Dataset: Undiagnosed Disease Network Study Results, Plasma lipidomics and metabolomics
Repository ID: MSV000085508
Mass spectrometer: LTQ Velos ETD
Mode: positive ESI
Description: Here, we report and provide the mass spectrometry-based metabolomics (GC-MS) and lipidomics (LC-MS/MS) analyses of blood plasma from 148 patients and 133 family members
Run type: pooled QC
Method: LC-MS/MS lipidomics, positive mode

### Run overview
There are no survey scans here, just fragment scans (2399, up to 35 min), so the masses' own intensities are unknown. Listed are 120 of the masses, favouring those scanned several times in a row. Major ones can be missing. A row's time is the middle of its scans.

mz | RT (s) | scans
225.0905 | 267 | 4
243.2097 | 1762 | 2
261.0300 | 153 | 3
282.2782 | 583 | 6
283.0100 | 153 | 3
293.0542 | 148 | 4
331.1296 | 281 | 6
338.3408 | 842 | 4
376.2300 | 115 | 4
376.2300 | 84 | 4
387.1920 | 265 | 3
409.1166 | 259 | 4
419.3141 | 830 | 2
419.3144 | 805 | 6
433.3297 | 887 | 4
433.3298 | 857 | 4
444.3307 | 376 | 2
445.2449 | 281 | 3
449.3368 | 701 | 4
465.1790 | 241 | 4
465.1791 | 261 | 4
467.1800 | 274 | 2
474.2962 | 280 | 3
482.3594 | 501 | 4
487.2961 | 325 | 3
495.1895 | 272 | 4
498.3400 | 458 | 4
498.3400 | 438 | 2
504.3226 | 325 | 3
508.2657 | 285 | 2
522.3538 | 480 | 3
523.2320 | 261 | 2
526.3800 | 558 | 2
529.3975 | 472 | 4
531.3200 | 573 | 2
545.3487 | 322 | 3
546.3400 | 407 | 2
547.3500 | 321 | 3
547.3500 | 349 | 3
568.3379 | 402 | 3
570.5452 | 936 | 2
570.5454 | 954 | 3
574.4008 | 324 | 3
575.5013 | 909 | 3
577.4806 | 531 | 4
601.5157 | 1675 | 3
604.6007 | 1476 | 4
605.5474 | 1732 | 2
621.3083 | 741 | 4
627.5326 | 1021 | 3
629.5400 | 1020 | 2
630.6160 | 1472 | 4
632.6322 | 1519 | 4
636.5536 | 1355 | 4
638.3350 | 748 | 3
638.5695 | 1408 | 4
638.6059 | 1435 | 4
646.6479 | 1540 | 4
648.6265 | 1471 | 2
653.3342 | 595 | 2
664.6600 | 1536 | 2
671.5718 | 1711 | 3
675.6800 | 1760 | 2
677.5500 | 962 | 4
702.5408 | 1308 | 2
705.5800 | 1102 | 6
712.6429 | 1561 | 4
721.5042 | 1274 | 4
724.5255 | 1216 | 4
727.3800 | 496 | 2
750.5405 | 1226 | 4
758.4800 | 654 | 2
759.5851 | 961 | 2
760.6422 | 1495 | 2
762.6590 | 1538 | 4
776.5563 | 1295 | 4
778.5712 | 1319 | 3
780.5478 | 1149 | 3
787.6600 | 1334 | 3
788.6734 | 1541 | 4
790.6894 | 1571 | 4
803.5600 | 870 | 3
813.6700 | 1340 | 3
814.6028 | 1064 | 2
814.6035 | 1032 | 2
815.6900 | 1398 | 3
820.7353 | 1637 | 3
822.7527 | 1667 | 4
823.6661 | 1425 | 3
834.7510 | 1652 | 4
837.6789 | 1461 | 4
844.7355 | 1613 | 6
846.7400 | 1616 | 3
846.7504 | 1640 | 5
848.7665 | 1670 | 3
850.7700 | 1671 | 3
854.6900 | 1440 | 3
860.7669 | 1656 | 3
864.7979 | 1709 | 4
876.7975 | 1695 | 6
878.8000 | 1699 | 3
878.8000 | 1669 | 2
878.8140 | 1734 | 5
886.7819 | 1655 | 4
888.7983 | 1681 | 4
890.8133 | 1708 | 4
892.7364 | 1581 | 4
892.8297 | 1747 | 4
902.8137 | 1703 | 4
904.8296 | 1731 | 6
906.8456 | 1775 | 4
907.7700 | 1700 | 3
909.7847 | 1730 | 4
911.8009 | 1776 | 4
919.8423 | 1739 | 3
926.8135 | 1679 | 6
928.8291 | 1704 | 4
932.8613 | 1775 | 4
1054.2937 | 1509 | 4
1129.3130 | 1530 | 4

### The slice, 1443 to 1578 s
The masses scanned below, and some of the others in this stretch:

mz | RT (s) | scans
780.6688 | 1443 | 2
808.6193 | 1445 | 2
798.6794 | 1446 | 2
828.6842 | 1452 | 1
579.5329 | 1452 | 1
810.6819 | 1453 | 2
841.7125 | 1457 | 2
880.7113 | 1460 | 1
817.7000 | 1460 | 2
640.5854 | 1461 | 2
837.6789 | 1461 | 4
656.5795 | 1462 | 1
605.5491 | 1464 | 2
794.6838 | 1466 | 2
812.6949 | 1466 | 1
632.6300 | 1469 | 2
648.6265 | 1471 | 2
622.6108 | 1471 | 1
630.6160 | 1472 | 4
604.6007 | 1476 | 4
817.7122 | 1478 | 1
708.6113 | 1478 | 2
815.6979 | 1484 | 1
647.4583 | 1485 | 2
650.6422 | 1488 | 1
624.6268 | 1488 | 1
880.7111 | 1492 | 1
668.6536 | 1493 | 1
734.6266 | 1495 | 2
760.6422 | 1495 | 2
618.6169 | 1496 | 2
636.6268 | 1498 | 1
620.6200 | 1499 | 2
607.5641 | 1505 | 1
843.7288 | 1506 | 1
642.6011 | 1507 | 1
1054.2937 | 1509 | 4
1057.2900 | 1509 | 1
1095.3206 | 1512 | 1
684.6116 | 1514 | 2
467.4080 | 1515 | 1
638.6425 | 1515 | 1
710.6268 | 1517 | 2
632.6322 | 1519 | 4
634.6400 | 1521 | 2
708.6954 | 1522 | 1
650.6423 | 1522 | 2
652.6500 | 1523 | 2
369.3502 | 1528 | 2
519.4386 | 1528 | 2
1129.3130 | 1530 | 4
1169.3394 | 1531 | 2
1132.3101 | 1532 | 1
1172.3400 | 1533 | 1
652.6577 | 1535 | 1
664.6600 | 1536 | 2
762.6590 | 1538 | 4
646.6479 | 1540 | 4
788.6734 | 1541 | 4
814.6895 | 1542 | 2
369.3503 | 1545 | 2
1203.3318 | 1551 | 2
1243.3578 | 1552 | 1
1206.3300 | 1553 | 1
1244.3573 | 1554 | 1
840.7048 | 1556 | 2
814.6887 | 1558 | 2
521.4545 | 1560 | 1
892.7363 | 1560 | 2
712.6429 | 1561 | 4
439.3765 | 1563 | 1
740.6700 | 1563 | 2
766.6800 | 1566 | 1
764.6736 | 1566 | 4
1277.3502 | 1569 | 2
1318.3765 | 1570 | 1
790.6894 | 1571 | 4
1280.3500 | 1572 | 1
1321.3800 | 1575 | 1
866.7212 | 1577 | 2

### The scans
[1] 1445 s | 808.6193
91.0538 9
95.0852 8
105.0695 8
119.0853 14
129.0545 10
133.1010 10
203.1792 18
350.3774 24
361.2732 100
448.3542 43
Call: The ion is C47H87NO7P+. Likely class: Glycerophospholipids.
Peaks:
91.0538 = C7H7+
95.0852 = C7H11+
105.0695 = C8H9+
119.0853 = C9H11+
129.0545 = C6H9O3+
133.1010 = C10H13+
203.1792 = C15H23+
350.3774 = C24H48N+
361.2732 = C23H37O3+
448.3542 = C24H51NO4P+

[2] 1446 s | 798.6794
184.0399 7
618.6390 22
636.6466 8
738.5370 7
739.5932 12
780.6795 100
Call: Ion formula probably C47H92NO8+.

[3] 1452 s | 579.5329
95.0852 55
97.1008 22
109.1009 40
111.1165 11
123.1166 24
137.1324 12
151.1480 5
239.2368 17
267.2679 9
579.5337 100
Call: Ion formula probably C37H71O4+.
Peaks:
95.0852 = C7H11+
97.1008 = C7H13+
109.1009 = C8H13+
111.1165 = C8H15+
123.1166 = C9H15+
137.1324 = C10H17+
151.1480 = C11H19+
239.2368 = C16H31O+
267.2679 = C18H35O+
579.5337 = C37H71O4+ (precursor)

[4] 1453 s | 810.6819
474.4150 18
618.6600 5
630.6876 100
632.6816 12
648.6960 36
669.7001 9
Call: A weak lead: HexCer 42:2;O2, C48H91NO8, [M+H]+. This scan alone may not settle the call.
Peaks:
474.4150 = C27H56NO5+
630.6876 = C44H88N+

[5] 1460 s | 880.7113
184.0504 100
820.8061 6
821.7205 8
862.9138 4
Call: Ion formula probably C52H99NO7P+. This scan alone may not settle the call.

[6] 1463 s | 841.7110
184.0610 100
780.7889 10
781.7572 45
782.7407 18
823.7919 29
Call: Ion formula probably C49H98N2O6P+. This scan alone may not settle the call.

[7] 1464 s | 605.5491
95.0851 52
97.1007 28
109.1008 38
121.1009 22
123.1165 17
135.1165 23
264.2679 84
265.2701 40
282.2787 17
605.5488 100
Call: Ion formula probably C39H73O4+. Likely class: Glycerolipids. This scan alone may not settle the call.
Peaks:
95.0851 = C7H11+
97.1007 = C7H13+
109.1008 = C8H13+
121.1009 = C9H13+
123.1165 = C9H15+
135.1165 = C10H15+
605.5488 = C39H73O4+ (precursor)

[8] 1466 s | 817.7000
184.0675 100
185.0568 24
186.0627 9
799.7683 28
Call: Ion formula probably C47H96N2O6P+. What was isolated is the M+2 isotope of that ion.

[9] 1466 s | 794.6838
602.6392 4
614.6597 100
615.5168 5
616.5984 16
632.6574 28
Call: Likely the lipid HexCer 42:1;O2 (C48H93NO8, [M+H-H2O]+). This scan alone may not settle the call.
Peaks:
614.6597 = C43H84N+
615.5168 = C36H71O7+
616.5984 = C41H78NO2+

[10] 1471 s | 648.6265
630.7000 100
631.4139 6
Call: The ion is C42H82NO3+. This scan alone may not settle the call. Much of the strong signal is not assigned to this ion.

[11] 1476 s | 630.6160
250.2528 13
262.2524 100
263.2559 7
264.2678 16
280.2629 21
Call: The ion is C42H80NO2+. Likely class: Fatty Acyls.
Peaks:
250.2528 = C17H32N+
262.2524 = C18H32N+
264.2678 = C18H34N+
280.2629 = C18H34NO+

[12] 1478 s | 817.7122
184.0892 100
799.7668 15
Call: The ion is C47H98N2O6P+. This scan alone may not settle the call.

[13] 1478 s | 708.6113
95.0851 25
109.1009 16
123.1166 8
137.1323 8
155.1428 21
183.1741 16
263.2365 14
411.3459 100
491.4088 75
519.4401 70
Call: Lipid: TG 40:2 (C43H78O6, [M+NH4]+). Only the total of carbons and double bonds is known.
Peaks:
95.0851 = C7H11+
109.1009 = C8H13+
123.1166 = C9H15+
137.1323 = C10H17+
155.1428 = C10H19O+
183.1741 = C12H23O+
263.2365 = C18H31O+
411.3459 = C25H47O4+
491.4088 = C31H55O4+
519.4401 = C33H59O4+

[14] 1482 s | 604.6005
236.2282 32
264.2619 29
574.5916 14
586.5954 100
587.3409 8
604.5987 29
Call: The ion is C40H78NO2+. This scan alone may not settle the call.

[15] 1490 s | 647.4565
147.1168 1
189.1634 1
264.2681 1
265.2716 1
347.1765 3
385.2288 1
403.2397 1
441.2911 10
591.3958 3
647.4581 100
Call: Likely formula C42H63O3P ([M+H]+, ion C42H64O3P+). Likely class: Benzene and substituted derivatives.
Ranked candidates for C42H63O3P [M+H]+:
Irgafos 168, CC(C)(C)c1ccc(OP(Oc2ccc(C(C)(C)C)cc2C(C)(C)C)Oc2ccc(C(C)(C)C)cc2C(C)(C)C)c(C(C)(C)C)c1, p=42%
tris(3,5-ditert-butylphenyl) phosphite, CC(C)(C)c1cc(OP(Oc2cc(C(C)(C)C)cc(C(C)(C)C)c2)Oc2cc(C(C)(C)C)cc(C(C)(C)C)c2)cc(C(C)(C)C)c1, p=3%
not listed, p=55%
Peaks:
147.1168 = C11H15+
189.1634 = C14H21+
347.1765 = C20H28O3P+
403.2397 = C24H36O3P+
591.3958 = C38H56O3P+ (C4H8 lost)
647.4581 = C42H64O3P+ (precursor)

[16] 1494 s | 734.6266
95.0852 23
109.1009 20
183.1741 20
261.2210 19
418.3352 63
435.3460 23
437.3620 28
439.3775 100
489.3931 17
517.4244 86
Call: Level 3: TG 42:3 | C45H80O6 | [M+NH4]+.
Peaks:
95.0852 = C7H11+
109.1009 = C8H13+
183.1741 = C12H23O+
261.2210 = C18H29O+
435.3460 = C27H47O4+
437.3620 = C27H49O4+
439.3775 = C27H51O4+
489.3931 = C31H53O4+
517.4244 = C33H57O4+

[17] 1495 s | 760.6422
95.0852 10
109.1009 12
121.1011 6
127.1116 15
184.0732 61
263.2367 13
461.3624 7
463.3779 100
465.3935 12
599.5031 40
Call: Level 3: TG 44:4 | C47H82O6 | [M+NH4]+. Only the total of carbons and double bonds is known.
Peaks:
95.0852 = C7H11+
109.1009 = C8H13+
121.1011 = C9H13+
127.1116 = C8H15O+
263.2367 = C18H31O+
461.3624 = C29H49O4+
463.3779 = C29H51O4+
465.3935 = C29H53O4+
599.5031 = C39H67O4+

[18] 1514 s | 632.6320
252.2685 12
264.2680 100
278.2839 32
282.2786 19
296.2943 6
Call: The ion is C42H82NO2+. Likely class: Sphingolipids.
Peaks:
252.2685 = C17H34N+
264.2680 = C18H34N+
278.2839 = C19H36N+
282.2786 = C18H36NO+
296.2943 = C19H38NO+

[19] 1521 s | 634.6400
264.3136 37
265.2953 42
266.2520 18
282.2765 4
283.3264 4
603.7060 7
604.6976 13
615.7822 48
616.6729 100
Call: Ion formula probably C42H82NO2+. What was isolated is the M+2 isotope of that ion.

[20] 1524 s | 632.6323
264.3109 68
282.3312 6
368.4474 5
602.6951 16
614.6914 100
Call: Likely inorganic or metal-containing ion.

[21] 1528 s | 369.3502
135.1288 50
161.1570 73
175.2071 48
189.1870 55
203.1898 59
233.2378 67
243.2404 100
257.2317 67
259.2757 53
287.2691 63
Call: The ion is C27H45+. This scan alone may not settle the call. Much of the strong signal is not assigned to this ion.

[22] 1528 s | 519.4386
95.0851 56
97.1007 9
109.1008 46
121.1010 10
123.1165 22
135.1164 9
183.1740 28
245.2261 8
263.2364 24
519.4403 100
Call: The ion is C33H59O4+. Likely class: Glycerolipids.
Peaks:
95.0851 = C7H11+
97.1007 = C7H13+
109.1008 = C8H13+
121.1010 = C9H13+
123.1165 = C9H15+
135.1164 = C10H15+
183.1740 = C12H23O+
245.2261 = C18H29+
263.2364 = C18H31O+
519.4403 = C33H59O4+ (precursor)

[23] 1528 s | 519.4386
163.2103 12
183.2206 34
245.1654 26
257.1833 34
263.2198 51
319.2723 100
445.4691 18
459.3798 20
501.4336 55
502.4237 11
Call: The ion is C33H59O4+. This scan alone may not settle the call.

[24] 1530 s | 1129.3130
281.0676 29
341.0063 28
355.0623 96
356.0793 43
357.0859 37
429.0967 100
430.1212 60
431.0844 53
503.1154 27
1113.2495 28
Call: Likely siloxane background ion. This scan alone may not settle the call.

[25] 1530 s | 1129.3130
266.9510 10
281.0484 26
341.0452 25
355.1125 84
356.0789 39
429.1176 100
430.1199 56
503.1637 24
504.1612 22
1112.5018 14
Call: Likely siloxane background ion. This scan alone may not settle the call.

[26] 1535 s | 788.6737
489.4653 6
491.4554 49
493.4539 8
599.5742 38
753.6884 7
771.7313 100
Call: Ion formula probably C49H90NO6+. This scan alone may not settle the call. Much of the strong signal is not assigned to this ion.

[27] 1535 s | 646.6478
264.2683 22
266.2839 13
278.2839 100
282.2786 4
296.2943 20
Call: The ion is C43H84NO2+. Likely class: Sphingolipids.
Peaks:
264.2683 = C18H34N+
266.2839 = C18H36N+
278.2839 = C19H36N+
282.2786 = C18H36NO+
296.2943 = C19H38NO+

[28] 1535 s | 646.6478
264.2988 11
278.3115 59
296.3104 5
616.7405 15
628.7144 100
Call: The ion is C43H84NO2+. This scan alone may not settle the call. Much of the strong signal is not assigned to this ion.

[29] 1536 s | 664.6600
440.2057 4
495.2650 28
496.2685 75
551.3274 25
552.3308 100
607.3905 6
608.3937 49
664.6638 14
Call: Ion formula probably C43H86NO3+. Much of the strong signal is not assigned to this ion.

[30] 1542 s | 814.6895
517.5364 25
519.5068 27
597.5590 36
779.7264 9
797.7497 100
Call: Ion formula probably C51H92NO6+. This scan alone may not settle the call. Much of the strong signal is not assigned to this ion.

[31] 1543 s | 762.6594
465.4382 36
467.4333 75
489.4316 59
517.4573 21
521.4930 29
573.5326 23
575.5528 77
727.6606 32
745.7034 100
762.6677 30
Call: The ion is C47H88NO6+. This scan alone may not settle the call.

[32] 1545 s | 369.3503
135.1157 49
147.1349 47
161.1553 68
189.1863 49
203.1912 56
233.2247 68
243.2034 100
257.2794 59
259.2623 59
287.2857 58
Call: Ion formula probably C27H45+. This scan alone may not settle the call. Much of the strong signal is not assigned to this ion.

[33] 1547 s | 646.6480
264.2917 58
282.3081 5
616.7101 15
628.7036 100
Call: The ion is C43H84NO2+. This scan alone may not settle the call. Much of the strong signal is not assigned to this ion.

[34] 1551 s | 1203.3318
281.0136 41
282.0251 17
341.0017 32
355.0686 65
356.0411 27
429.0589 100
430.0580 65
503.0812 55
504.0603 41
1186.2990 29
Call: Likely siloxane background ion. This scan alone may not settle the call.

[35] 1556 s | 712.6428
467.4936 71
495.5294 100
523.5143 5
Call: Ion formula probably C43H86NO6+. This scan alone may not settle the call. Much of the strong signal is not assigned to this ion.

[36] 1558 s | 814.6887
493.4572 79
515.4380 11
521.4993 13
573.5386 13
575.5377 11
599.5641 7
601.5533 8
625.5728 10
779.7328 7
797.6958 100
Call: Ion formula probably C51H92NO6+.

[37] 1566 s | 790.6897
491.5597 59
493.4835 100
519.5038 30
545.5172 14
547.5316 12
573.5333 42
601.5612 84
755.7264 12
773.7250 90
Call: The ion is C49H92NO6+. Likely class: Glycerolipids. This scan alone may not settle the call.
Peaks:
545.5172 = C36H67NO2+•

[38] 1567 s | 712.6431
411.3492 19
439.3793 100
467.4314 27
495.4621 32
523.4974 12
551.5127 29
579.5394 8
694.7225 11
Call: The ion is C43H86NO6+.

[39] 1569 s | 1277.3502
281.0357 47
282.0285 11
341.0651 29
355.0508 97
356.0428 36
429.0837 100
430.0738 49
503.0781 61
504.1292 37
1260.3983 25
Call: Likely siloxane background ion. This scan alone may not settle the call.

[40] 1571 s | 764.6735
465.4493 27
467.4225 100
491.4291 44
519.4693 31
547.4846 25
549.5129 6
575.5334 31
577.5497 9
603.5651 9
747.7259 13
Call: Ion formula probably C47H90NO6+.

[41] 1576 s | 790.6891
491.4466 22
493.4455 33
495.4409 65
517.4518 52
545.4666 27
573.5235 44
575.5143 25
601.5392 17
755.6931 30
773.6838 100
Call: The ion is C49H92NO6+. Likely class: Glycerolipids. This scan alone may not settle the call.
Peaks:
491.4466 = C32H59O3+
495.4409 = C31H59O4+
573.5235 = C38H69O3+
601.5392 = C36H73O6+
773.6838 = C49H91NO5+•

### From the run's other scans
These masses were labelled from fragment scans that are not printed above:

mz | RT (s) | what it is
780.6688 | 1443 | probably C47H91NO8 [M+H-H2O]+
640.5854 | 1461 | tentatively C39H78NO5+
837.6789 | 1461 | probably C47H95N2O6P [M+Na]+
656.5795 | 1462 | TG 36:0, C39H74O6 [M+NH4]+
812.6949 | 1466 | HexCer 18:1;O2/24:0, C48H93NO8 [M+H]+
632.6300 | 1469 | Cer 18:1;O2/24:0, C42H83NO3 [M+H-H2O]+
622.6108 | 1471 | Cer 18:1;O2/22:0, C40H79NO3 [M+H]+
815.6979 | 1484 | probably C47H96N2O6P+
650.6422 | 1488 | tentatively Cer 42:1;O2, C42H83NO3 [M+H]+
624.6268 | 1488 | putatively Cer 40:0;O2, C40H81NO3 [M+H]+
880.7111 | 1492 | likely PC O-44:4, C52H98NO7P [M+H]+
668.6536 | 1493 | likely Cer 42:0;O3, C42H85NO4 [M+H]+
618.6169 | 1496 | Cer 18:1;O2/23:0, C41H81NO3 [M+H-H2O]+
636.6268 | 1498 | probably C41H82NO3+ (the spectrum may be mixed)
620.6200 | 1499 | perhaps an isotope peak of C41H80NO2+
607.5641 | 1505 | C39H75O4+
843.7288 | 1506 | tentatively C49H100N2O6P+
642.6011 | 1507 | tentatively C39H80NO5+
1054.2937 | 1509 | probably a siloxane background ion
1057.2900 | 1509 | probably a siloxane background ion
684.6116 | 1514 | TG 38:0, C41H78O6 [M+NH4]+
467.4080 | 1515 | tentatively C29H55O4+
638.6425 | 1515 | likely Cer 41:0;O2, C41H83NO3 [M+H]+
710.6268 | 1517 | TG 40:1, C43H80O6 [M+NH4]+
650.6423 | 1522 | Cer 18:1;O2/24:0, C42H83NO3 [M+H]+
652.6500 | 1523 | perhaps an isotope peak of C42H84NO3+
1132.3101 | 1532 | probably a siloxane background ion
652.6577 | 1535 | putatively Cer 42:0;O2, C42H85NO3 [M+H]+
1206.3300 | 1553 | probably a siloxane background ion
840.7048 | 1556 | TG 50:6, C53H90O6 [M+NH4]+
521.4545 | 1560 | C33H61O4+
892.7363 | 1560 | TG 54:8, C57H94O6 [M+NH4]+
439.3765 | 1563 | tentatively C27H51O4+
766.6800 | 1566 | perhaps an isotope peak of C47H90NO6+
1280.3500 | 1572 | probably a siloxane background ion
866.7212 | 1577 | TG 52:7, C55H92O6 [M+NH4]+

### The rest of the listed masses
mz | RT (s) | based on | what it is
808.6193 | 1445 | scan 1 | C47H87NO7P+
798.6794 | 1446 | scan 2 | tentatively C47H92NO8+
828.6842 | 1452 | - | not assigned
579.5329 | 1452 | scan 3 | tentatively C37H71O4+
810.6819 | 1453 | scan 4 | tentatively HexCer 42:2;O2, C48H91NO8 [M+H]+
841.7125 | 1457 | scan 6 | tentatively C49H98N2O6P+
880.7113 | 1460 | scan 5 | tentatively C52H99NO7P+
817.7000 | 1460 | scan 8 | perhaps an isotope peak of C47H96N2O6P+
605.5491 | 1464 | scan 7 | tentatively C39H73O4+
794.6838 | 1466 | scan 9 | likely HexCer 42:1;O2, C48H93NO8 [M+H-H2O]+
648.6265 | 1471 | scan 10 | probably C42H82NO3+ (the spectrum may be mixed)
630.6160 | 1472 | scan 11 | C42H80NO2+
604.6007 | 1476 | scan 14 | probably C40H78NO2+
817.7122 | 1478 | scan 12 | probably C47H98N2O6P+
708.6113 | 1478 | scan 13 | TG 40:2, C43H78O6 [M+NH4]+
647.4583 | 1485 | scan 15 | probably C42H63O3P [M+H]+
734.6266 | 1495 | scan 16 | TG 42:3, C45H80O6 [M+NH4]+
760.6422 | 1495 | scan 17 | TG 44:4, C47H82O6 [M+NH4]+
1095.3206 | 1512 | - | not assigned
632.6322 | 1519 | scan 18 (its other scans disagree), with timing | probably [M+H-H2O]+ of the molecule that gives 650.6423 (Cer 18:1;O2/24:0)
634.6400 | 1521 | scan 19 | perhaps an isotope peak of C42H82NO2+
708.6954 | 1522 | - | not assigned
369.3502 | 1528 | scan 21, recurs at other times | probably C27H45+ (the spectrum may be mixed) (perhaps background, or a peak's tail)
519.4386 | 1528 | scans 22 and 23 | C33H59O4+
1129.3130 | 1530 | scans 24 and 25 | probably a siloxane background ion
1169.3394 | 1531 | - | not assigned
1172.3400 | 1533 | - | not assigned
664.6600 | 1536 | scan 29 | tentatively C43H86NO3+ (the spectrum may be mixed)
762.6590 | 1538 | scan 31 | probably C47H88NO6+
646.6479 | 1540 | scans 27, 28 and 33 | C43H84NO2+
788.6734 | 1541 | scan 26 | tentatively C49H90NO6+ (the spectrum may be mixed)
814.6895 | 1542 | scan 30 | tentatively C51H92NO6+ (the spectrum may be mixed)
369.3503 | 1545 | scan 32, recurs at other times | tentatively C27H45+ (the spectrum may be mixed) (perhaps background, or a peak's tail)
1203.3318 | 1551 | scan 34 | probably a siloxane background ion
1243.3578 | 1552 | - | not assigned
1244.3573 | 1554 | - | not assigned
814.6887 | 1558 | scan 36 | tentatively C51H92NO6+
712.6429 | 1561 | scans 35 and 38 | tentatively C43H86NO6+ (the spectrum may be mixed)
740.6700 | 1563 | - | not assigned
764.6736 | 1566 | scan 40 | tentatively C47H90NO6+
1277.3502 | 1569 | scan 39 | probably a siloxane background ion
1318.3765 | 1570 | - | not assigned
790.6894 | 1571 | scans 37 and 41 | probably C49H92NO6+
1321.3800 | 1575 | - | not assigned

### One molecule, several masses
- At 1522 s, 2 masses probably come from one molecule, Cer 18:1;O2/24:0 (C42H83NO3): 650.6423 [M+H]+ and 632.6322 [M+H-H2O]+.